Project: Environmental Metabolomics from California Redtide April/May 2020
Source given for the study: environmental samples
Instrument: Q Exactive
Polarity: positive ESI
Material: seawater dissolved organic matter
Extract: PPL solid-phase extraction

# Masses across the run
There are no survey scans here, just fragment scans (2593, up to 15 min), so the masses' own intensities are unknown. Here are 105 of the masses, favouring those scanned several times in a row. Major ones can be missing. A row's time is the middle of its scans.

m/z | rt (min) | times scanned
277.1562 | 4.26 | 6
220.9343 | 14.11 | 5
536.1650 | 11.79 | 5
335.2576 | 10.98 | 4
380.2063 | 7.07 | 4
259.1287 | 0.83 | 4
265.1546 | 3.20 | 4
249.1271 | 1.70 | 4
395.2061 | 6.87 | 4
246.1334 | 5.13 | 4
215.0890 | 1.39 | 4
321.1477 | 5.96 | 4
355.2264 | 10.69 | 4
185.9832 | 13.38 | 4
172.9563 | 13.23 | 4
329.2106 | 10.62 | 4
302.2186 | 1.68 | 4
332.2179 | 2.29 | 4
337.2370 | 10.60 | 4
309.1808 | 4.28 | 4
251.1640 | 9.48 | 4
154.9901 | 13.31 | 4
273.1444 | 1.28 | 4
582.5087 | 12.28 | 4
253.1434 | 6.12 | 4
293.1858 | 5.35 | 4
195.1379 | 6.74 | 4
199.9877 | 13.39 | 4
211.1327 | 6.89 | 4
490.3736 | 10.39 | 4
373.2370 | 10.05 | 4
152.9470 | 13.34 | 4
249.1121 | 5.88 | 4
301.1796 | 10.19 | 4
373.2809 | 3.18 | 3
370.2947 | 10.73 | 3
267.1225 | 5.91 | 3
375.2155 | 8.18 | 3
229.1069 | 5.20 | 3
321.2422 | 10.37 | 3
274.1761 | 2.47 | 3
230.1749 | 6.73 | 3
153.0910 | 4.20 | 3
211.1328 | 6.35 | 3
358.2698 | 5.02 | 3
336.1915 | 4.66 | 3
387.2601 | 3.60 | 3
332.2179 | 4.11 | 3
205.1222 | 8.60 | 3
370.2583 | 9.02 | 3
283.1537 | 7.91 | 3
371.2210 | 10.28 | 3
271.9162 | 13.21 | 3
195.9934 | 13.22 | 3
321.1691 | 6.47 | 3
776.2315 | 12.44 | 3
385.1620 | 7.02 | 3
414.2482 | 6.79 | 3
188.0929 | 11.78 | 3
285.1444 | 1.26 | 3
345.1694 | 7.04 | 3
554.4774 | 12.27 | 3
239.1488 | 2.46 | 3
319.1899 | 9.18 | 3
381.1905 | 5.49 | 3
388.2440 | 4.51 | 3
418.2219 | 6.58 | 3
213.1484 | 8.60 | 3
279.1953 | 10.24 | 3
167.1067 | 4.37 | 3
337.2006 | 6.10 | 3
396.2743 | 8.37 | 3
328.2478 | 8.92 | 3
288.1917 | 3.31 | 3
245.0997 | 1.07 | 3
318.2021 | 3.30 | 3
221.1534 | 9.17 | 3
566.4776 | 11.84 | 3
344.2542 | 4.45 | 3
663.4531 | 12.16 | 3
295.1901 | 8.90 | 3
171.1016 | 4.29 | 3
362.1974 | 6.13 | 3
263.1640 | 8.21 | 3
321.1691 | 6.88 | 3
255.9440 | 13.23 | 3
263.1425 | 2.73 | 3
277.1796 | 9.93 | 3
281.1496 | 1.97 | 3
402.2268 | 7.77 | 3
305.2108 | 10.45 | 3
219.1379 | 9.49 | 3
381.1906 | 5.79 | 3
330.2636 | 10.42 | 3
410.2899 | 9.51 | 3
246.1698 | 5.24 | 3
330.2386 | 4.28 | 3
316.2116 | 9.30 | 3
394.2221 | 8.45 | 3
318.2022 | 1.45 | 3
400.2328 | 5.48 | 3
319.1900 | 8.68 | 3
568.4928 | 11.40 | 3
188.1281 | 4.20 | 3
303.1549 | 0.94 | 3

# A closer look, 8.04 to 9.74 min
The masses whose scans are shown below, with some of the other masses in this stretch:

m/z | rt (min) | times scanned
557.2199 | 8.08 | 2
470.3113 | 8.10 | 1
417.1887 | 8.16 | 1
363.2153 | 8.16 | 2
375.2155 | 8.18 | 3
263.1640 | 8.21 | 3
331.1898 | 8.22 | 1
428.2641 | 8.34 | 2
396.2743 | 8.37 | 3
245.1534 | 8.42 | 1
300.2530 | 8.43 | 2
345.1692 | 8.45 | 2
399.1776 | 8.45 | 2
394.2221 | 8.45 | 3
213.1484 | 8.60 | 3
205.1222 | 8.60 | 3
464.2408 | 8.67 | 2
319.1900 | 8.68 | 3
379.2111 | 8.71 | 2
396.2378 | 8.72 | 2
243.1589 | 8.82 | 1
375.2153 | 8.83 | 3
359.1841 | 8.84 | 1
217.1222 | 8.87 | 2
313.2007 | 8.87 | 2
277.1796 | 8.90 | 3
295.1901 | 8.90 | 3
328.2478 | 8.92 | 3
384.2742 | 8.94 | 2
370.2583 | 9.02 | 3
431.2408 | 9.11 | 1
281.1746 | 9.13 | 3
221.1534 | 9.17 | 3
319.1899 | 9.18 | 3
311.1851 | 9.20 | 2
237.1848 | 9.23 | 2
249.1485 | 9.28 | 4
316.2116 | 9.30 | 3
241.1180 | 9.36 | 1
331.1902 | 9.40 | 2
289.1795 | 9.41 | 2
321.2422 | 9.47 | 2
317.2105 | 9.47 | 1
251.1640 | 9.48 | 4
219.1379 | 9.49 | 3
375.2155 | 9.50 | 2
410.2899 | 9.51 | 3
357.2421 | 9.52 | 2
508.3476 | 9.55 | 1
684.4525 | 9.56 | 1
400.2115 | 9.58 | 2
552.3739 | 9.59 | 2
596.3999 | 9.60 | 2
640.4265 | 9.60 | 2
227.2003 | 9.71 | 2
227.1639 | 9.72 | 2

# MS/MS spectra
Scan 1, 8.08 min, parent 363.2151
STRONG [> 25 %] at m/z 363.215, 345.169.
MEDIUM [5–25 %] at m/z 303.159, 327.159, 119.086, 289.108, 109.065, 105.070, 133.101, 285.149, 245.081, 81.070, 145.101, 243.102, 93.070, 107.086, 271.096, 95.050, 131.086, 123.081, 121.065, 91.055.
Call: Low-mass fragments fit 145.101 C11H13+, 131.086 C10H11+, 123.081 C8H11O+, 121.065 C8H9O+, 119.086 C9H11+, 109.065 C7H9O+, 107.086 C8H11+, 105.070 C8H9+, 95.050 C6H7O+, 93.070 C7H9+, 91.055 C7H7+, 81.070 C6H9+.

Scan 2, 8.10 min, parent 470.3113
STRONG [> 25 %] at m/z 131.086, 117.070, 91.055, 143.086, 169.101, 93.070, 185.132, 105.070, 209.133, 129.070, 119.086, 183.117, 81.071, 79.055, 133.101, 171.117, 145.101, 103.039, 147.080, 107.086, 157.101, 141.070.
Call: A weak lead: MG 22:5;O3, C25H40O7, [M+NH4]+. Estimated probability 0.56.
Peaks:
- 209.133 C16H17+
- 185.132 C14H17+
- 183.117 C14H15+
- 171.117 C13H15+
- 169.101 C13H13+
- 157.101 C12H13+
- 147.080 C10H11O+
- 145.101 C11H13+
- 143.086 C11H11+
- 141.070 C11H9+
- 131.086 C10H11+
- 129.070 C10H9+
- 119.086 C9H11+
- 117.070 C9H9+
- 107.086 C8H11+
- 105.070 C8H9+
- 103.039 C4H7O3+
- 93.070 C7H9+
- 91.055 C7H7+
- 81.071 C6H9+
- 79.055 C6H7+

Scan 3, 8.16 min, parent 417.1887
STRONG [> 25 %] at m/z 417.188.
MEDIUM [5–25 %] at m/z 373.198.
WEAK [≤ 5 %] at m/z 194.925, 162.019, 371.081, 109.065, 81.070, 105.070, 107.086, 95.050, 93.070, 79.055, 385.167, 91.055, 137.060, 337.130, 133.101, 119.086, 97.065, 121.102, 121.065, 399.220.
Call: Likely formula C21H30O7 ([M+Na]+, ion C21H30NaO7+). Estimated probability 0.91.
Peaks:
- 417.188 C21H30NaO7+ precursor
- 373.198 C20H30NaO5+ (CO2 lost)
- 137.060 C8H9O2+
- 121.065 C8H9O+
- 119.086 C9H11+
- 109.065 C7H9O+
- 107.086 C8H11+
- 105.070 C8H9+
- 97.065 C6H9O+
- 95.050 C6H7O+
- 93.070 C7H9+
- 91.055 C7H7+
- 81.070 C6H9+
- 79.055 C6H7+

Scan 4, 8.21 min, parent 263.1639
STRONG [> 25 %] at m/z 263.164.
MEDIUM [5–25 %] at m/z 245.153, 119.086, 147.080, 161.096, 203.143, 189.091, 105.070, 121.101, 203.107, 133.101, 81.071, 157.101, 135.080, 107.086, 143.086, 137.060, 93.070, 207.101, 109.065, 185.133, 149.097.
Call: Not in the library, but it fragments like Damsin (C=C1C(=O)OC2C1CCC(C)C1CCC(=O)C12C) offset by +14.0157 = +CH2. 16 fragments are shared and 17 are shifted. That gives C16H22O3 ([M+H]+). Treat the relationship as a lead only.
Peaks:
- 263.164 C16H23O3+ precursor
- 245.153 C16H21O2+ (H2O lost)
- 203.143 C14H19O+ (C2H4O2 lost)
- 203.107 C13H15O2+ (C3H8O lost)
- 189.091 C12H13O2+ (C4H10O lost)
- 185.133 C14H17+ (C2H6O3 lost)
- 161.096 C11H13O+
- 157.101 C12H13+
- 149.097 C10H13O+
- 147.080 C10H11O+
- 143.086 C11H11+
- 135.080 C9H11O+
- 119.086 C9H11+
- 109.065 C7H9O+
- 107.086 C8H11+
- 105.070 C8H9+
- 93.070 C7H9+
- 81.071 C6H9+

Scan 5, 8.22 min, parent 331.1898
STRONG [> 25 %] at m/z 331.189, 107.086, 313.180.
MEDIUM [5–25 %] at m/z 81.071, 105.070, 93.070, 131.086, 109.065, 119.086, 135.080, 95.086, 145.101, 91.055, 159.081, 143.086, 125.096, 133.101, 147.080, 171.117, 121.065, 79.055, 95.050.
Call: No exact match. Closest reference: 4-Androsten-11beta-ol-3,17-dione, CC12CC(O)C3C(CCC4=CC(=O)CCC43C)C1CCC2=O ([M+H]+ 303.1955), shifted by +27.9949 (+CO). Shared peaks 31, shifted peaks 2. So [M+H]+ of C20H26O4. The link is tentative.
Peaks:
- 331.189 C20H27O4+ precursor
- 171.117 C13H15+
- 159.081 C11H11O+
- 147.080 C10H11O+
- 145.101 C11H13+
- 143.086 C11H11+
- 135.080 C9H11O+
- 131.086 C10H11+
- 121.065 C8H9O+
- 119.086 C9H11+
- 109.065 C7H9O+
- 107.086 C8H11+
- 105.070 C8H9+
- 95.086 C7H11+
- 95.050 C6H7O+
- 93.070 C7H9+
- 91.055 C7H7+
- 81.071 C6H9+
- 79.055 C6H7+

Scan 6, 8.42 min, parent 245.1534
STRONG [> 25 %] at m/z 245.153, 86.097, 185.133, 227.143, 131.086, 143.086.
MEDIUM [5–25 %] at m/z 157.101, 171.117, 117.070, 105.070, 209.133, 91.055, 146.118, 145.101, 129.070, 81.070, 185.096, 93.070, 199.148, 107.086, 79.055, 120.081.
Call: Mass differences fit H2O to 227.143, 2 H2O to 209.133, CH2O2 to 199.148, C2H4O2 to 185.133. Low-mass fragments fit 171.117 C13H15+, 157.101 C12H13+, 145.101 C11H13+, 143.086 C11H11+, 131.086 C10H11+, 129.070 C10H9+, 117.070 C9H9+, 107.086 C8H11+, 105.070 C8H9+, 93.070 C7H9+, 91.055 C7H7+, 86.097 C5H12N+, 81.070 C6H9+, 79.055 C6H7+.

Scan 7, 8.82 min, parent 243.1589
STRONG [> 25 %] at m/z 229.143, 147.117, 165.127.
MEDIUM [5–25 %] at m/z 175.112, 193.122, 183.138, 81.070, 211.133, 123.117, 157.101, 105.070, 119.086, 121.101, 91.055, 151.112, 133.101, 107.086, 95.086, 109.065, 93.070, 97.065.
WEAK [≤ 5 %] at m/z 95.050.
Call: A weak lead: FA 12:2;O2 methyl ester, C13H22O4, [M+H]+. Estimated probability 0.55.
Peaks:
- 229.143 C12H21O4+ (CH2 lost)
- 211.133 C12H19O3+ (CH4O lost)
- 193.122 C12H17O2+
- 183.138 C11H19O2+ (C2H4O2 lost)
- 175.112 C12H15O+
- 165.127 C11H17O+ (C2H6O3 lost)
- 157.101 C12H13+
- 151.112 C10H15O+ (C3H8O3 lost)
- 147.117 C11H15+
- 123.117 C9H15+
- 119.086 C9H11+
- 109.065 C7H9O+
- 107.086 C8H11+
- 105.070 C8H9+
- 97.065 C6H9O+
- 95.086 C7H11+
- 93.070 C7H9+
- 91.055 C7H7+
- 81.070 C6H9+

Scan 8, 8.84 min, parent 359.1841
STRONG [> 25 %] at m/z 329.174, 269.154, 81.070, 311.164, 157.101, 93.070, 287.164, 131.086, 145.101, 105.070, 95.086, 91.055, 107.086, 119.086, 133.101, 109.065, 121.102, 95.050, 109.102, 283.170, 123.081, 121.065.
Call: Tentative composition C21H27O5+. This scan alone may not settle the call. Estimated probability 0.81.
Peaks:
- 329.174 C20H25O4+ (CH2O lost)
- 311.164 C20H23O3+ (CH4O2 lost)
- 287.164 C18H23O3+ (C3H4O2 lost)
- 283.170 C19H23O2+ (C2H4O3 lost)
- 269.154 C18H21O2+ (C3H6O3 lost)
- 157.101 C12H13+
- 145.101 C11H13+
- 131.086 C10H11+
- 123.081 C8H11O+
- 121.065 C8H9O+
- 119.086 C9H11+
- 109.102 C8H13+
- 109.065 C7H9O+
- 107.086 C8H11+
- 105.070 C8H9+
- 95.086 C7H11+
- 95.050 C6H7O+
- 93.070 C7H9+
- 91.055 C7H7+
- 81.070 C6H9+

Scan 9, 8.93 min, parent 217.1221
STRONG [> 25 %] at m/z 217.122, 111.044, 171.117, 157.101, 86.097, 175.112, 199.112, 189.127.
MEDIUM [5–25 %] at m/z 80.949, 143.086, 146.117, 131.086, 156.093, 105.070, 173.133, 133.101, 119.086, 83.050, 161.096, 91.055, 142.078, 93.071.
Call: Mass differences fit H2O to 199.112, C2H2O to 175.112, CH2O2 to 171.117, C2H4O2 to 157.101. Low-mass fragments fit 173.133 C13H17+, 171.117 C13H15+, 157.101 C12H13+, 143.086 C11H11+, 131.086 C10H11+, 119.086 C9H11+, 111.044 C6H7O2+, 105.070 C8H9+, 93.071 C7H9+, 91.055 C7H7+, 86.097 C5H12N+.

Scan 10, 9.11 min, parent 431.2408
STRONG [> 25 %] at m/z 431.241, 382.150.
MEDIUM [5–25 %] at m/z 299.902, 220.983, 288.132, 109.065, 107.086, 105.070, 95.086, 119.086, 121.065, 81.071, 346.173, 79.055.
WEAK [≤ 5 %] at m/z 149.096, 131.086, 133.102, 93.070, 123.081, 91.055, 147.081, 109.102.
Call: Tentative composition C23H36NaO6+. This ion alone may not settle the call. Estimated probability 0.52.
Peaks:
- 431.241 C23H36NaO6+ precursor
- 149.096 C10H13O+
- 147.081 C10H11O+
- 131.086 C10H11+
- 123.081 C8H11O+
- 121.065 C8H9O+
- 119.086 C9H11+
- 109.102 C8H13+
- 109.065 C7H9O+
- 107.086 C8H11+
- 105.070 C8H9+
- 95.086 C7H11+
- 93.070 C7H9+
- 91.055 C7H7+
- 81.071 C6H9+
- 79.055 C6H7+

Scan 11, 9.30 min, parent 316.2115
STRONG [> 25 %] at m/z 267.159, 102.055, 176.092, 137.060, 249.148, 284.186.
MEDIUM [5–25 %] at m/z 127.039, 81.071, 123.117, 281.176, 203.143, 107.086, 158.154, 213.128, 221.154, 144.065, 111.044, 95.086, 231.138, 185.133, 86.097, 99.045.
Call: Likely formula C16H29NO5 ([M+H]+, ion C16H30NO5+). Estimated probability 0.81.
Peaks:
- 284.186 C15H26NO4+ (CH4O lost)
- 281.176 C16H25O4+ (H2O + NH3 lost)
- 267.159 C15H23O4+
- 249.148 C15H21O3+
- 231.138 C15H19O2+
- 221.154 C14H21O2+
- 213.128 C15H17O+
- 203.143 C14H19O+
- 185.133 C14H17+
- 176.092 C7H14NO4+
- 158.154 C9H20NO+
- 144.065 C6H10NO3+
- 137.060 C8H9O2+
- 127.039 C6H7O3+
- 123.117 C9H15+
- 111.044 C6H7O2+
- 107.086 C8H11+
- 102.055 C4H8NO2+
- 99.045 C5H7O2+
- 95.086 C7H11+
- 86.097 C5H12N+
- 81.071 C6H9+

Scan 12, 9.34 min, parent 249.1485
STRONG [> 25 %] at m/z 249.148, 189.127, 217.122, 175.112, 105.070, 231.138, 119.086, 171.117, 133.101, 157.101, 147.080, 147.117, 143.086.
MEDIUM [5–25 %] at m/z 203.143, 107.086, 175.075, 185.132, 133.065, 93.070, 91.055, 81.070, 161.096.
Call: The ion is C15H21O3+. Estimated probability 1.00.
Peaks:
- 249.148 C15H21O3+ precursor
- 231.138 C15H19O2+ (H2O lost)
- 217.122 C14H17O2+ (CH4O lost)
- 203.143 C14H19O+ (CH2O2 lost)
- 189.127 C13H17O+ (C2H4O2 lost)
- 185.132 C14H17+ (CH2O2 + H2O lost)
- 175.112 C12H15O+ (C3H6O2 lost)
- 175.075 C11H11O2+ (C4H10O lost)
- 171.117 C13H15+ (C2H6O3 lost)
- 161.096 C11H13O+ (C4H8O2 lost)
- 157.101 C12H13+ (C3H8O3 lost)
- 147.117 C11H15+
- 147.080 C10H11O+
- 143.086 C11H11+
- 133.065 C9H9O+
- 119.086 C9H11+
- 107.086 C8H11+
- 105.070 C8H9+
- 93.070 C7H9+
- 91.055 C7H7+
- 81.070 C6H9+

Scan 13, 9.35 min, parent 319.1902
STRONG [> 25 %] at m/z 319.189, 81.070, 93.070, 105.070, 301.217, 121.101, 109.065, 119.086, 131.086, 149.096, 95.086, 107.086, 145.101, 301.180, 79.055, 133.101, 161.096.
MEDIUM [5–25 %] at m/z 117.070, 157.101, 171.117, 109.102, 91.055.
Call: The ion is C19H27O4+. Estimated probability 1.00.
Peaks:
- 319.189 C19H27O4+ precursor
- 301.180 C19H25O3+ (H2O lost)
- 171.117 C13H15+
- 161.096 C11H13O+
- 157.101 C12H13+
- 149.096 C10H13O+
- 145.101 C11H13+
- 131.086 C10H11+
- 119.086 C9H11+
- 117.070 C9H9+
- 109.102 C8H13+
- 109.065 C7H9O+
- 107.086 C8H11+
- 105.070 C8H9+
- 95.086 C7H11+
- 93.070 C7H9+
- 91.055 C7H7+
- 81.070 C6H9+
- 79.055 C6H7+

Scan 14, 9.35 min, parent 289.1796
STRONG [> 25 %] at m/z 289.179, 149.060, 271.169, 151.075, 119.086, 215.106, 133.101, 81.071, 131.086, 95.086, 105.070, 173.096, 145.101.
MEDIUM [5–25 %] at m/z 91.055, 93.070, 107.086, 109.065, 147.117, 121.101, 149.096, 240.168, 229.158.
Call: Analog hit: FA 18:4+1O | CCC=CCC1C(=O)C=CC1CCCCCCCC(=O)O | [M+H-H2O]+ | delta +13.9793 | +O -H2. 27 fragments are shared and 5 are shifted. That gives C18H25O3+. The link is tentative.
Peaks:
- 289.179 C18H25O3+ precursor
- 271.169 C18H23O2+ (H2O lost)
- 215.106 C14H15O2+ (C4H10O lost)
- 173.096 C12H13O+
- 149.096 C10H13O+
- 149.060 C9H9O2+
- 147.117 C11H15+
- 145.101 C11H13+
- 131.086 C10H11+
- 119.086 C9H11+
- 109.065 C7H9O+
- 107.086 C8H11+
- 105.070 C8H9+
- 95.086 C7H11+
- 93.070 C7H9+
- 91.055 C7H7+
- 81.071 C6H9+

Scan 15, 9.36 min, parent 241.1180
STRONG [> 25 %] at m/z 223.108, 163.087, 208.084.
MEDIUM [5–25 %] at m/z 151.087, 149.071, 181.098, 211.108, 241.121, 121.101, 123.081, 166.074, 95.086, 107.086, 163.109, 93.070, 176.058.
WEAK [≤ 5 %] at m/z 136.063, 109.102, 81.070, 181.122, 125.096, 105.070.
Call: Likely formula C11H16N2O4 ([M+H]+, ion C11H17N2O4+). Estimated probability 0.98.
Peaks:
- 223.108 C11H15N2O3+ (H2O lost)
- 211.108 C10H15N2O3+ (CH2O lost)
- 208.084 C10H12N2O3+•
- 181.098 C9H13N2O2+ (C2H4O2 lost)
- 163.087 C9H11N2O+ (C2H6O3 lost)
- 151.087 C8H11N2O+ (C3H6O3 lost)
- 149.071 C8H9N2O+ (C3H8O3 lost)
- 125.096 C8H13O+
- 123.081 C8H11O+
- 109.102 C8H13+
- 107.086 C8H11+
- 95.086 C7H11+
- 93.070 C7H9+
- 81.070 C6H9+

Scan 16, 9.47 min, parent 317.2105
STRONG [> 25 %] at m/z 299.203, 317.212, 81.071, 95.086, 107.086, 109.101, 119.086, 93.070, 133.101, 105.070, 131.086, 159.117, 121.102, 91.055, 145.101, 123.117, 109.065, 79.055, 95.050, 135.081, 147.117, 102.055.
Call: Likely formula C20H28O3 ([M+H]+, ion C20H29O3+). Estimated probability 0.85.
Candidates for C20H28O3 [M+H]+, with the chance of each:
- hydroxyretinoate, CC(C=CC1=C(C)C(O)CCC1(C)C)=CC=CC(C)=CC(=O)O, p=0.39
- 12-hydroxy-kaura-9(11),16-dien-18-oic acid, C=C1CC23CCC4C(C)(C(=O)O)CCCC4(C)C2=CC(O)C1C3, p=0.19
- C=CC1(C)CC2CCC3C(C)(C(=O)O)CCCC3(C)C2=CC1=O, p=0.13
- Hardwickic acid, CC1CCC2(C)C(C(=O)O)=CCCC2C1(C)CCc1ccoc1, p=0.07
- C=C1CCC2C(C)(C)CCCC2(C)C1C=CC1=CC(=O)OC1O, p=0.03
- something else, p=0.19
Peaks:
- 317.212 C20H29O3+ precursor
- 159.117 C12H15+
- 147.117 C11H15+
- 145.101 C11H13+
- 135.081 C9H11O+
- 131.086 C10H11+
- 123.117 C9H15+
- 119.086 C9H11+
- 109.101 C8H13+
- 109.065 C7H9O+
- 107.086 C8H11+
- 105.070 C8H9+
- 95.086 C7H11+
- 95.050 C6H7O+
- 93.070 C7H9+
- 91.055 C7H7+
- 81.071 C6H9+
- 79.055 C6H7+

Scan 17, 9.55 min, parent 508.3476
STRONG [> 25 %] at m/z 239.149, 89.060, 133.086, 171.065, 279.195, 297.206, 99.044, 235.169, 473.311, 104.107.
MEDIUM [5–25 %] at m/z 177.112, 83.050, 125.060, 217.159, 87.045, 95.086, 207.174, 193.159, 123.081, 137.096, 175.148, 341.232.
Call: Tentative composition C25H50NO9+. Estimated probability 0.79.
Peaks:
- 473.311 C25H45O8+ (H2O + NH3 lost)
- 279.195 C17H27O3+
- 239.149 C10H23O6+
- 235.169 C15H23O2+
- 217.159 C15H21O+
- 207.174 C14H23O+
- 193.159 C13H21O+
- 177.112 C8H17O4+
- 175.148 C13H19+
- 171.065 C8H11O4+
- 137.096 C9H13O+
- 125.060 C7H9O2+
- 123.081 C8H11O+
- 99.044 C5H7O2+
- 95.086 C7H11+
- 89.060 C4H9O2+
- 87.045 C4H7O2+
- 83.050 C5H7O+

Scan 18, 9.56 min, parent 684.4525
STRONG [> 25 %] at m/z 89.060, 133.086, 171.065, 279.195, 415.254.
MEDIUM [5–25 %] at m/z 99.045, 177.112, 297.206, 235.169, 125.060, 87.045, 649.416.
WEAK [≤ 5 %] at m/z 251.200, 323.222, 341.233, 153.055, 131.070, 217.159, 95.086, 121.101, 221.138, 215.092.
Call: Tentative composition C33H66NO13+. Estimated probability 0.67.
Peaks:
- 649.416 C33H61O12+ (H2O + NH3 lost)
- 415.254 C18H39O10+
- 323.222 C19H31O4+
- 297.206 C17H29O4+
- 279.195 C17H27O3+
- 251.200 C16H27O2+
- 235.169 C15H23O2+
- 177.112 C8H17O4+
- 171.065 C8H11O4+
- 125.060 C7H9O2+
- 99.045 C5H7O2+
- 89.060 C4H9O2+
- 87.045 C4H7O2+

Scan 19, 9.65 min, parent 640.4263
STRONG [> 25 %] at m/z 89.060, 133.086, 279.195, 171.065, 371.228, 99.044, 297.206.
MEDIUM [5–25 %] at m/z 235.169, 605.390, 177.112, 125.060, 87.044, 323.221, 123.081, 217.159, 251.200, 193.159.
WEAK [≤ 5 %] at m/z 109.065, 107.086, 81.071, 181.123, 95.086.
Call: Likely formula C31H58O12 ([M+NH4]+, ion C31H62NO12+). Estimated probability 0.82.
Peaks:
- 605.390 C31H57O11+ (H2O + NH3 lost)
- 371.228 C16H35O9+
- 323.221 C19H31O4+
- 297.206 C17H29O4+
- 279.195 C17H27O3+
- 235.169 C15H23O2+
- 217.159 C15H21O+
- 193.159 C13H21O+
- 181.123 C11H17O2+
- 177.112 C8H17O4+
- 171.065 C8H11O4+
- 125.060 C7H9O2+
- 123.081 C8H11O+
- 109.065 C7H9O+
- 107.086 C8H11+
- 99.044 C5H7O2+
- 95.086 C7H11+
- 89.060 C4H9O2+
- 87.044 C4H7O2+
- 81.071 C6H9+

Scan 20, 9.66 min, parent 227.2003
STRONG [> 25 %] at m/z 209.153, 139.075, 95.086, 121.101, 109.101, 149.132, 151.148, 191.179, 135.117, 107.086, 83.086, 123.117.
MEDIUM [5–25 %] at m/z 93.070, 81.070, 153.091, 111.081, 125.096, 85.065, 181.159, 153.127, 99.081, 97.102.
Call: Likely formula C14H26O2 ([M+H]+, ion C14H27O2+). Estimated probability 0.94.
Peaks:
- 191.179 C14H23+ (2 H2O lost)
- 181.159 C12H21O+ (C2H6O lost)
- 153.127 C10H17O+ (C4H10O lost)
- 151.148 C11H19+ (C3H8O2 lost)
- 149.132 C11H17+
- 125.096 C8H13O+
- 123.117 C9H15+
- 111.081 C7H11O+
- 109.101 C8H13+
- 107.086 C8H11+
- 99.081 C6H11O+
- 97.102 C7H13+
- 95.086 C7H11+
- 93.070 C7H9+
- 85.065 C5H9O+
- 83.086 C6H11+
- 81.070 C6H9+

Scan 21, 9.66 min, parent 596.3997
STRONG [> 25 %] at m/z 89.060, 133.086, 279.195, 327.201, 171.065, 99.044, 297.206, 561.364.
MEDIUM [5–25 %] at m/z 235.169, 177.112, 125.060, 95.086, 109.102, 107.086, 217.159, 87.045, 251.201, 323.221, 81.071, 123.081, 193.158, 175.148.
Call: Likely formula C29H54O11 ([M+NH4]+, ion C29H58NO11+). Estimated probability 0.82.
Peaks:
- 561.364 C29H53O10+ (H2O + NH3 lost)
- 327.201 C14H31O8+
- 323.221 C19H31O4+
- 297.206 C17H29O4+
- 279.195 C17H27O3+
- 251.201 C16H27O2+
- 235.169 C15H23O2+
- 217.159 C15H21O+
- 193.158 C13H21O+
- 177.112 C8H17O4+
- 175.148 C13H19+
- 171.065 C8H11O4+
- 125.060 C7H9O2+
- 123.081 C8H11O+
- 109.102 C8H13+
- 107.086 C8H11+
- 99.044 C5H7O2+
- 95.086 C7H11+
- 89.060 C4H9O2+
- 87.045 C4H7O2+
- 81.071 C6H9+

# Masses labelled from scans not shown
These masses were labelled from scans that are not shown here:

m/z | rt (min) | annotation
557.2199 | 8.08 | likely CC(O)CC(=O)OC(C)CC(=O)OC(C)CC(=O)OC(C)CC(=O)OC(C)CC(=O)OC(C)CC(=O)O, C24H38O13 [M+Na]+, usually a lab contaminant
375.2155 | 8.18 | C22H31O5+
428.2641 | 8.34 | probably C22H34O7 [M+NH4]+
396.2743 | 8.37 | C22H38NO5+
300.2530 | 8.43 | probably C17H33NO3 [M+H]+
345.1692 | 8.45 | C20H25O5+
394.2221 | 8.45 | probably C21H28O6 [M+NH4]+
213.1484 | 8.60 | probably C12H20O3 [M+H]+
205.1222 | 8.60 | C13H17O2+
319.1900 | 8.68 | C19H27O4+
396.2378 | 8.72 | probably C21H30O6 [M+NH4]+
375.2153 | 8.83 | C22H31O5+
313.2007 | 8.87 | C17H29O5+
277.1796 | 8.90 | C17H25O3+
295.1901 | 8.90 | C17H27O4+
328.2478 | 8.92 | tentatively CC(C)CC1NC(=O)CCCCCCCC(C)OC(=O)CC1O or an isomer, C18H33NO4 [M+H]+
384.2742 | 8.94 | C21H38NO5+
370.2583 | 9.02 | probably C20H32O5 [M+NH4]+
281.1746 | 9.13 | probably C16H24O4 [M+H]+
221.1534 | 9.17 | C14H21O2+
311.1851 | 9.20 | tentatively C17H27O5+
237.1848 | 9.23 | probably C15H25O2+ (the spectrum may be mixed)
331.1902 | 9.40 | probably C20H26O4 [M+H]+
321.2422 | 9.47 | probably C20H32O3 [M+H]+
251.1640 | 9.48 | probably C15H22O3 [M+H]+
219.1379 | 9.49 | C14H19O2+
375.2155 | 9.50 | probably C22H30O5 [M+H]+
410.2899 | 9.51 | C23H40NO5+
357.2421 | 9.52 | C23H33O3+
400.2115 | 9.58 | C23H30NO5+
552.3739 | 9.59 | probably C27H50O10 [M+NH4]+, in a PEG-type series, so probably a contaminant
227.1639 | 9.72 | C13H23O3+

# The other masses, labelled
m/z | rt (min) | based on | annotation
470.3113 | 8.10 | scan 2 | tentatively MG 22:5;O3, C25H40O7 [M+NH4]+
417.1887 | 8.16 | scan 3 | probably C21H30O7 [M+Na]+
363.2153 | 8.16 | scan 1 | unknown
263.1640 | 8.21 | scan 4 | probably C16H22O3 [M+H]+
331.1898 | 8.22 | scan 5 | probably C20H26O4 [M+H]+
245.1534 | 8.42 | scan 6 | unknown
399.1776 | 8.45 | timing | probably [M+Na]+ of the molecule that gives 394.2221 (C21H28O6)
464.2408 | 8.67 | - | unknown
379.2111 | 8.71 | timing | probably [M+H]+ of the molecule that gives 396.2378 (C21H30O6)
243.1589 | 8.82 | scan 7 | tentatively FA 12:2;O2 methyl ester, C13H22O4 [M+H]+
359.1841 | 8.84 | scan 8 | tentatively C21H27O5+
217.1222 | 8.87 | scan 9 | unknown
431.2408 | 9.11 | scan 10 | tentatively C23H36NaO6+
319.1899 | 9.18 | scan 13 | C19H27O4+
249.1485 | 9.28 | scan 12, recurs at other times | C15H21O3+ (perhaps background, or a peak's tail)
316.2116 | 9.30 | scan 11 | probably C16H29NO5 [M+H]+
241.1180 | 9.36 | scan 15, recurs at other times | probably C11H16N2O4 [M+H]+ (perhaps background, or a peak's tail)
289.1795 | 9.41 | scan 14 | C18H25O3+
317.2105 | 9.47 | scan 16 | probably C20H28O3 [M+H]+
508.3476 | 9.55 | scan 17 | tentatively C25H50NO9+, in a PEG-type series, so probably a contaminant
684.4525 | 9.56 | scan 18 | tentatively C33H66NO13+, in a PEG-type series, so probably a contaminant
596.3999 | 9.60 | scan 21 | probably C29H54O11 [M+NH4]+, in a PEG-type series, so probably a contaminant
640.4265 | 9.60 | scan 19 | probably C31H58O12 [M+NH4]+, in a PEG-type series, so probably a contaminant
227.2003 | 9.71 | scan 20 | probably C14H26O2 [M+H]+

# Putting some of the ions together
- At 8.45 min, 2 masses probably come from one molecule, C21H28O6: 394.2221 [M+NH4]+ and 399.1776 [M+Na]+.
- At 8.72 min, 2 masses probably come from one molecule, C21H30O6: 396.2378 [M+NH4]+ and 379.2111 [M+H]+.